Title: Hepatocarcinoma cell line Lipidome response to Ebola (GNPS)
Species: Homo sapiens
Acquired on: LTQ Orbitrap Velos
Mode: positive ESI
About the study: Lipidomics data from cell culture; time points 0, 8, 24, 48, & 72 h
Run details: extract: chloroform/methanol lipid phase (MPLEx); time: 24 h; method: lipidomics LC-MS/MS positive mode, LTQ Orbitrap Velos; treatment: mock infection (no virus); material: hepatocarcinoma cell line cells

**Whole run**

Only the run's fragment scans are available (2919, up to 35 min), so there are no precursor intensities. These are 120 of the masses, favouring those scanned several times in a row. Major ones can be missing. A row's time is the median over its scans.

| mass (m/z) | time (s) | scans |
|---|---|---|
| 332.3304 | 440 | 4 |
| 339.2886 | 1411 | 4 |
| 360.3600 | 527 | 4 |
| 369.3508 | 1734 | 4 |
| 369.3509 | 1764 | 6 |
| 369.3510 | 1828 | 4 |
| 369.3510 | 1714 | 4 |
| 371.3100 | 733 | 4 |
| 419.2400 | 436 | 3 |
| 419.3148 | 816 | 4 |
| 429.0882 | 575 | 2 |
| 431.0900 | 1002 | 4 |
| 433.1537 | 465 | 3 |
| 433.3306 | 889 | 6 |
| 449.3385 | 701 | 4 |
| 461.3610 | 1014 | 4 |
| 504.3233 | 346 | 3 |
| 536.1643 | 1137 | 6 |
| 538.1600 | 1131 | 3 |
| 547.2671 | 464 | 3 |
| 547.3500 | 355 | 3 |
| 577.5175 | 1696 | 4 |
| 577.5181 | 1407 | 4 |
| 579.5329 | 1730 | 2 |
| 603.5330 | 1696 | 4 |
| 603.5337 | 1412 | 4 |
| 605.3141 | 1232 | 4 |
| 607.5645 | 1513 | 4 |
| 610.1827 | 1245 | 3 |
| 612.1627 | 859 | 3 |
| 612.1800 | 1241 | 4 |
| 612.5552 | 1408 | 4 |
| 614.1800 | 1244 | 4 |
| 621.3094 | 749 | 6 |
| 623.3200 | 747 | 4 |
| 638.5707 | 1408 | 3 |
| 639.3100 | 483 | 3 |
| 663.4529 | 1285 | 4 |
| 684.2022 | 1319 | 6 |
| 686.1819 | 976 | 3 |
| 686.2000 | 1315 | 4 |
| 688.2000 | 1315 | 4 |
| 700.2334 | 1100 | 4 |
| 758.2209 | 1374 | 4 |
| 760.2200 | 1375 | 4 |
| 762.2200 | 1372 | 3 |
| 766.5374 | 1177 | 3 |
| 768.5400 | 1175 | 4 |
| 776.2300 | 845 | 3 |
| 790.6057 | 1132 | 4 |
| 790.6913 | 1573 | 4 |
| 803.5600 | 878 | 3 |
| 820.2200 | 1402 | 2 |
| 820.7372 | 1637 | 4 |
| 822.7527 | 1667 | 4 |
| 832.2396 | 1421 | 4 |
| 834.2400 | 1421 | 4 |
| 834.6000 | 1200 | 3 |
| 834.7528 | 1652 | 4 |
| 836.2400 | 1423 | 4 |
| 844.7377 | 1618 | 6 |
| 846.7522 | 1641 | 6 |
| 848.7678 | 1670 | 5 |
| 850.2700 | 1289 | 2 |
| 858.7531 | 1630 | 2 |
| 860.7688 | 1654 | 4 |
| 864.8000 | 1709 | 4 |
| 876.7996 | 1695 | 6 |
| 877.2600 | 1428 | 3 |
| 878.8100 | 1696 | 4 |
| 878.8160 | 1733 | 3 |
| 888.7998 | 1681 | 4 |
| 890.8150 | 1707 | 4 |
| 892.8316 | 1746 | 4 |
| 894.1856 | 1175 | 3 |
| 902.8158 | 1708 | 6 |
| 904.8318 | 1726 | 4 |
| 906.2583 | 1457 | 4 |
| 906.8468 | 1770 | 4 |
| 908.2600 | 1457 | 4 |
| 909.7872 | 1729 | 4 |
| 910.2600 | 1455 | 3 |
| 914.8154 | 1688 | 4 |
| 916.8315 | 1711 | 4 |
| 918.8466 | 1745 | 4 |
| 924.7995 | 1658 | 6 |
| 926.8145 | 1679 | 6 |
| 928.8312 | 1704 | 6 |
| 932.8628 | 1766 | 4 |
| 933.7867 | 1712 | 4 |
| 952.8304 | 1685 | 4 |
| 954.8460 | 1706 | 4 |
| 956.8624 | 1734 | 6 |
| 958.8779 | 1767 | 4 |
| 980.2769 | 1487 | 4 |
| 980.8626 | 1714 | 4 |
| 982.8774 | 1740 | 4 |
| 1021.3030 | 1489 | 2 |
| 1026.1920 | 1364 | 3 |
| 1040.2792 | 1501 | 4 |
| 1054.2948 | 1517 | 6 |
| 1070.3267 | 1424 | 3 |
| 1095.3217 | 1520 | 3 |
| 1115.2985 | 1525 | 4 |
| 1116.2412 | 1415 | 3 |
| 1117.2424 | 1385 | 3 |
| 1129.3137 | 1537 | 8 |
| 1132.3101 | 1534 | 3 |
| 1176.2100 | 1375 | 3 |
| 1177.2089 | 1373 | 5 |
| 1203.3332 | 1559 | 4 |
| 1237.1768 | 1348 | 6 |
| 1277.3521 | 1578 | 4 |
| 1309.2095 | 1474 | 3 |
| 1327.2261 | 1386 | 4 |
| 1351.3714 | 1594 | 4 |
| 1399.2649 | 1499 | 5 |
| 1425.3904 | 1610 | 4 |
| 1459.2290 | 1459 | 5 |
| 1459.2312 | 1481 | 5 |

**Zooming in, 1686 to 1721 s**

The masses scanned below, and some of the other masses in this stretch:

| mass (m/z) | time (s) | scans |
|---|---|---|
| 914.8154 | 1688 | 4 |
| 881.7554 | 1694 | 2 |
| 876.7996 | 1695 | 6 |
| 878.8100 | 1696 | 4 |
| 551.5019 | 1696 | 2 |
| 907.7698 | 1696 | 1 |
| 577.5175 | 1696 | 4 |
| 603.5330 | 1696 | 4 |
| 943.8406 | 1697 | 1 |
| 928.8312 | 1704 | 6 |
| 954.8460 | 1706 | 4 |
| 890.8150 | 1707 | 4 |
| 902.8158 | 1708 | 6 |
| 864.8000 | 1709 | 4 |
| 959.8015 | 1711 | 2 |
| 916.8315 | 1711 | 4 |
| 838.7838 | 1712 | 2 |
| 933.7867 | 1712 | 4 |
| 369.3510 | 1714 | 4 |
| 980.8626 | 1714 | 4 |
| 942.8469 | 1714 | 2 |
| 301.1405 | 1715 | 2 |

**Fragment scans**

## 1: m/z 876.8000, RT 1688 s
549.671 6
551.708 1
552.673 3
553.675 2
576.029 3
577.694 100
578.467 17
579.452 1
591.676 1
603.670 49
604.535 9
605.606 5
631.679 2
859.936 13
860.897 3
Tentative composition C55H106NO6+.

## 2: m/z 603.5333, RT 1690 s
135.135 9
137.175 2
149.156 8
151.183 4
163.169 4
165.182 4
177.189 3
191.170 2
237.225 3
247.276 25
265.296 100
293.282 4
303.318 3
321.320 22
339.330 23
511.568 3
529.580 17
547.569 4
Tentative composition C39H71O4+. This scan alone may not settle the call. Much of the strong signal is not assigned to this ion.

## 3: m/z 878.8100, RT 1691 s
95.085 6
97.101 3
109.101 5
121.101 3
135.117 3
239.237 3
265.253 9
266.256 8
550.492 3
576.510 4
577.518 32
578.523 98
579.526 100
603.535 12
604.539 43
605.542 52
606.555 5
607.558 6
Tentative composition C55H106NO6+. The selected precursor is its M+2 isotope peak.

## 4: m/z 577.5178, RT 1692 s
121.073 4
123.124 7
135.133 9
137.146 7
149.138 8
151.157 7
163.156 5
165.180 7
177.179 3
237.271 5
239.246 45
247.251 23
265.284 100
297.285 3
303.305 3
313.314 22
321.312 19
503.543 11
Tentative composition C37H69O4+. Much of the strong signal is not assigned to this ion.

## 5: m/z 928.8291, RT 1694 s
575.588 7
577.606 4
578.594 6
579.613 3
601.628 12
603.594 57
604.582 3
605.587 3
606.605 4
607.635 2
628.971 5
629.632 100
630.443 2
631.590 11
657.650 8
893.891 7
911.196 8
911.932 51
Tentative composition C59H110NO6+. This scan alone may not settle the call.

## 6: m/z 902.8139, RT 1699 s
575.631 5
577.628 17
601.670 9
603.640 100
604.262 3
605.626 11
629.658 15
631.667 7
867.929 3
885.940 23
Tentative composition C57H108NO6+.

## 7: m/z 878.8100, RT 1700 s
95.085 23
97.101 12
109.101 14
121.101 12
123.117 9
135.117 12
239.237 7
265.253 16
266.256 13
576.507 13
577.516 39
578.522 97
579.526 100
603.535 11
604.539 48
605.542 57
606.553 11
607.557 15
Fragments with one fitting formula: 135.117 C10H15+, 123.117 C9H15+, 121.101 C9H13+, 109.101 C8H13+, 97.101 C7H13+, 95.085 C7H11+.

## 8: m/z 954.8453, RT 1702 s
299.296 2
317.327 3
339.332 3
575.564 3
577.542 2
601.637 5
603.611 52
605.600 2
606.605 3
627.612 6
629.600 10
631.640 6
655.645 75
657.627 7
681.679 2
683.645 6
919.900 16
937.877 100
Tentative composition C61H112NO6+. This scan alone may not settle the call.

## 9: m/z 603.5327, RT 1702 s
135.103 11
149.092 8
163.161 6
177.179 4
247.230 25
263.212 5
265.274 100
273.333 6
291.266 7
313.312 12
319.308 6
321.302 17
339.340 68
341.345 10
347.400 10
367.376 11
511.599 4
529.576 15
Tentative composition C39H71O4+. This scan alone may not settle the call. Much of the strong signal is not assigned to this ion.

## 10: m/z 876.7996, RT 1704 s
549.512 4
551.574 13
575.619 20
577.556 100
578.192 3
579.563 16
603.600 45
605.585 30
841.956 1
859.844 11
Tentative composition C55H106NO6+. This scan alone may not settle the call.

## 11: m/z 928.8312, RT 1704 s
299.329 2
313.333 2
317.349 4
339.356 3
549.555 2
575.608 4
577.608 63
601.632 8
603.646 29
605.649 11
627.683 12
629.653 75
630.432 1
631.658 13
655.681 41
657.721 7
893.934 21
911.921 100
Tentative composition C59H110NO6+.

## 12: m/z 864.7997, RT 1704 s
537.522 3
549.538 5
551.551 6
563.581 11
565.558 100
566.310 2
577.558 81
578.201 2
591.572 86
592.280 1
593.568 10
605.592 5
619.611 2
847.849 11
Tentative composition C54H106NO6+. This scan alone may not settle the call.

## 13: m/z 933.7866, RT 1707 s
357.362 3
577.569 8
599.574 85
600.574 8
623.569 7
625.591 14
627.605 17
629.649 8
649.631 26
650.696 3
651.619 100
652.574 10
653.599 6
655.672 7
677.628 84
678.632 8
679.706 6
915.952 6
Tentative composition C59H106NaO6+. This scan alone may not settle the call.

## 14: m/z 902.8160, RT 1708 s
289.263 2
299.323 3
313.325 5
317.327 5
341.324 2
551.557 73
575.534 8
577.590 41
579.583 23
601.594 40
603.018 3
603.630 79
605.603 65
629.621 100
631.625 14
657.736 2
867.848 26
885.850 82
The ion is C57H108NO6+.

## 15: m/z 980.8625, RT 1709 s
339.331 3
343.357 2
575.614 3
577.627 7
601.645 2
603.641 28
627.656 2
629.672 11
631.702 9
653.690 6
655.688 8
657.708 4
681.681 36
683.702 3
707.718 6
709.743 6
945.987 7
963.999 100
Tentative composition C63H114NO6+. This scan alone may not settle the call. Much of the strong signal is not assigned to this ion.

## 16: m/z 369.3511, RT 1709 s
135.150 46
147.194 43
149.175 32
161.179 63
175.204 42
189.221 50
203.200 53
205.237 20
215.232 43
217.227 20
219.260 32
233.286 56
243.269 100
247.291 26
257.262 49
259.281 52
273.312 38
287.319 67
The ion is C27H45+. This scan alone may not settle the call. Much of the strong signal is not assigned to this ion.

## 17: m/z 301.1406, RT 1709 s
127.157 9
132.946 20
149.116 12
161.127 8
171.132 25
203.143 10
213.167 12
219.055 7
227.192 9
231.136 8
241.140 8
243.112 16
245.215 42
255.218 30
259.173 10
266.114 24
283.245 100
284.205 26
The ion is C16H22NaO4+. Another ion of the same compound would help confirm this. Much of the strong signal is not assigned to this ion.

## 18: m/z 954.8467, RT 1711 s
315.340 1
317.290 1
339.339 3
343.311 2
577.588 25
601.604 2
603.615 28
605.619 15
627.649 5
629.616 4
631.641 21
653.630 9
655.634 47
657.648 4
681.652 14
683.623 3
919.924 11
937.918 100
Tentative composition C61H112NO6+. This scan alone may not settle the call.

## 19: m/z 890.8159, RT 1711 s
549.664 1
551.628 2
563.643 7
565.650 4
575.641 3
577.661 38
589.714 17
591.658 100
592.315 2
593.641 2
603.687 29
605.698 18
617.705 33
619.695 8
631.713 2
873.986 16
Tentative composition C56H108NO6+.

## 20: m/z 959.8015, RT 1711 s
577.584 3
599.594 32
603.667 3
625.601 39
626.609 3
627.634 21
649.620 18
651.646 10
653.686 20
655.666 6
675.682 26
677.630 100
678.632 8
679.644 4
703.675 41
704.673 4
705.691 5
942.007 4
Tentative composition C61H108NaO6+. Another ion of the same compound would help confirm this.

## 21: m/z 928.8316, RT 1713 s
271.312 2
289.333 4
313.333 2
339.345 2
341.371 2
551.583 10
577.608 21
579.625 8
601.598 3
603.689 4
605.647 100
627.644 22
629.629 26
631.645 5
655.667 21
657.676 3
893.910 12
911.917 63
Tentative composition C59H110NO6+.

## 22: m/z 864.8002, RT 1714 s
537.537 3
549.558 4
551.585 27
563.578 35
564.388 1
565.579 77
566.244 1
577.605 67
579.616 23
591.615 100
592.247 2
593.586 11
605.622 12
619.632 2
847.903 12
The ion is C54H106NO6+. This scan alone may not settle the call.

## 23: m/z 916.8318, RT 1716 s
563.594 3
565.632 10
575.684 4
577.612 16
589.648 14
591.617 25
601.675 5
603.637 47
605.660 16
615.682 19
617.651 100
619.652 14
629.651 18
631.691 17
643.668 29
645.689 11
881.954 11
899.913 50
Tentative composition C58H110NO6+.

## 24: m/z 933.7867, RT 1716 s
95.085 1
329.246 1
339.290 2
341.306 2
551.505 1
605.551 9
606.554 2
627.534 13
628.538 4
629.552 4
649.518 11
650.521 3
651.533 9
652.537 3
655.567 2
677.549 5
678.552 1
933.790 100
Tentative composition C59H106NaO6+.
Fragment ions:
95.085 C7H11+
339.290 C21H39O3+
341.306 C21H41O3+
551.505 C35H67O4+
605.551 C39H73O4+
629.552 C41H73O4+
649.518 C41H70NaO4+
655.567 C43H75O4+
677.549 C43H74NaO4+
933.790 C59H106NaO6+ precursor

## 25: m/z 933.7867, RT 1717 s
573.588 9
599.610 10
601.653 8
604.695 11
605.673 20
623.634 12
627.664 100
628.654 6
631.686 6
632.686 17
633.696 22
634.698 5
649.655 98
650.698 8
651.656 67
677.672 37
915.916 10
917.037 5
Tentative composition C59H106NaO6+. This scan alone may not settle the call.

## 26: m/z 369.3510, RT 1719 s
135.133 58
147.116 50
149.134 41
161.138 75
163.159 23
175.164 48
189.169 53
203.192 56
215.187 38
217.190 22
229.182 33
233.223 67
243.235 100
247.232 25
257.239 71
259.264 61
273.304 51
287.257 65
Tentative composition C27H45+. This scan alone may not settle the call. Much of the strong signal is not assigned to this ion.

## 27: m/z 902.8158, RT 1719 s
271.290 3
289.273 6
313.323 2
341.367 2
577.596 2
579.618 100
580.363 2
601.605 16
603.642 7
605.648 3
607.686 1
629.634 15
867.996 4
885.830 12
The ion is C57H108NO6+.

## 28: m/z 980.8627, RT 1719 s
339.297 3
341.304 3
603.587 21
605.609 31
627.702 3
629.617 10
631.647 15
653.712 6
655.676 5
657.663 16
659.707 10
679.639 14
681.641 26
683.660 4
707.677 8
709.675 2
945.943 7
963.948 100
Tentative composition C63H114NO6+.

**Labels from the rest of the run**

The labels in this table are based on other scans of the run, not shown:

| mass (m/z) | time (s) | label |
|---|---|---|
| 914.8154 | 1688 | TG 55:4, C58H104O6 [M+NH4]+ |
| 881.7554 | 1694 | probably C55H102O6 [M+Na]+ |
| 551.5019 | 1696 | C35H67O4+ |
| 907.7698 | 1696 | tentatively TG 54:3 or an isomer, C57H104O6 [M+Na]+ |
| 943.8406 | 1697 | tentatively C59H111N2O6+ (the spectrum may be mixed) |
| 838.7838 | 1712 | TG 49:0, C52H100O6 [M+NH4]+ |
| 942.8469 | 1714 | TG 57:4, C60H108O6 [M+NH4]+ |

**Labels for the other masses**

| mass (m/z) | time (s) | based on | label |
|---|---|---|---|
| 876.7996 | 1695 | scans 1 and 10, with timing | probably [M+NH4]+ of the molecule that gives 881.7554 (C55H102O6) |
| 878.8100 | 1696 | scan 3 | perhaps an isotope peak of C55H106NO6+ |
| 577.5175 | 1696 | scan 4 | tentatively C37H69O4+ (the spectrum may be mixed) |
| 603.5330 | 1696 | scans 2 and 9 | tentatively C39H71O4+ (the spectrum may be mixed) |
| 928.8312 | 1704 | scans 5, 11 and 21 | tentatively C59H110NO6+ |
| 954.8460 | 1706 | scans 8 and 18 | tentatively C61H112NO6+ |
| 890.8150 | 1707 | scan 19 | tentatively C56H108NO6+ |
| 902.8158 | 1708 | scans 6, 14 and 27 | tentatively C57H108NO6+ |
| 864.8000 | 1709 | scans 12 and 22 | tentatively C54H106NO6+ |
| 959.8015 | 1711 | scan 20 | tentatively C61H108NaO6+ |
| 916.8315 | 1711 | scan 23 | tentatively C58H110NO6+ |
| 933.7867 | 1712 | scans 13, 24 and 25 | tentatively C59H106NaO6+ |
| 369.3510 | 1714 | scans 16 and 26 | probably C27H45+ (the spectrum may be mixed) |
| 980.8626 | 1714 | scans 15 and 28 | tentatively C63H114NO6+ (the spectrum may be mixed) |
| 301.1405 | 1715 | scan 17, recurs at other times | probably C16H22NaO4+ (the spectrum may be mixed) (perhaps background, or a peak's tail) |

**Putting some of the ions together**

- At 1694 s, 2 masses probably come from one molecule, C55H102O6: 881.7554 [M+Na]+ and 876.7996 [M+NH4]+.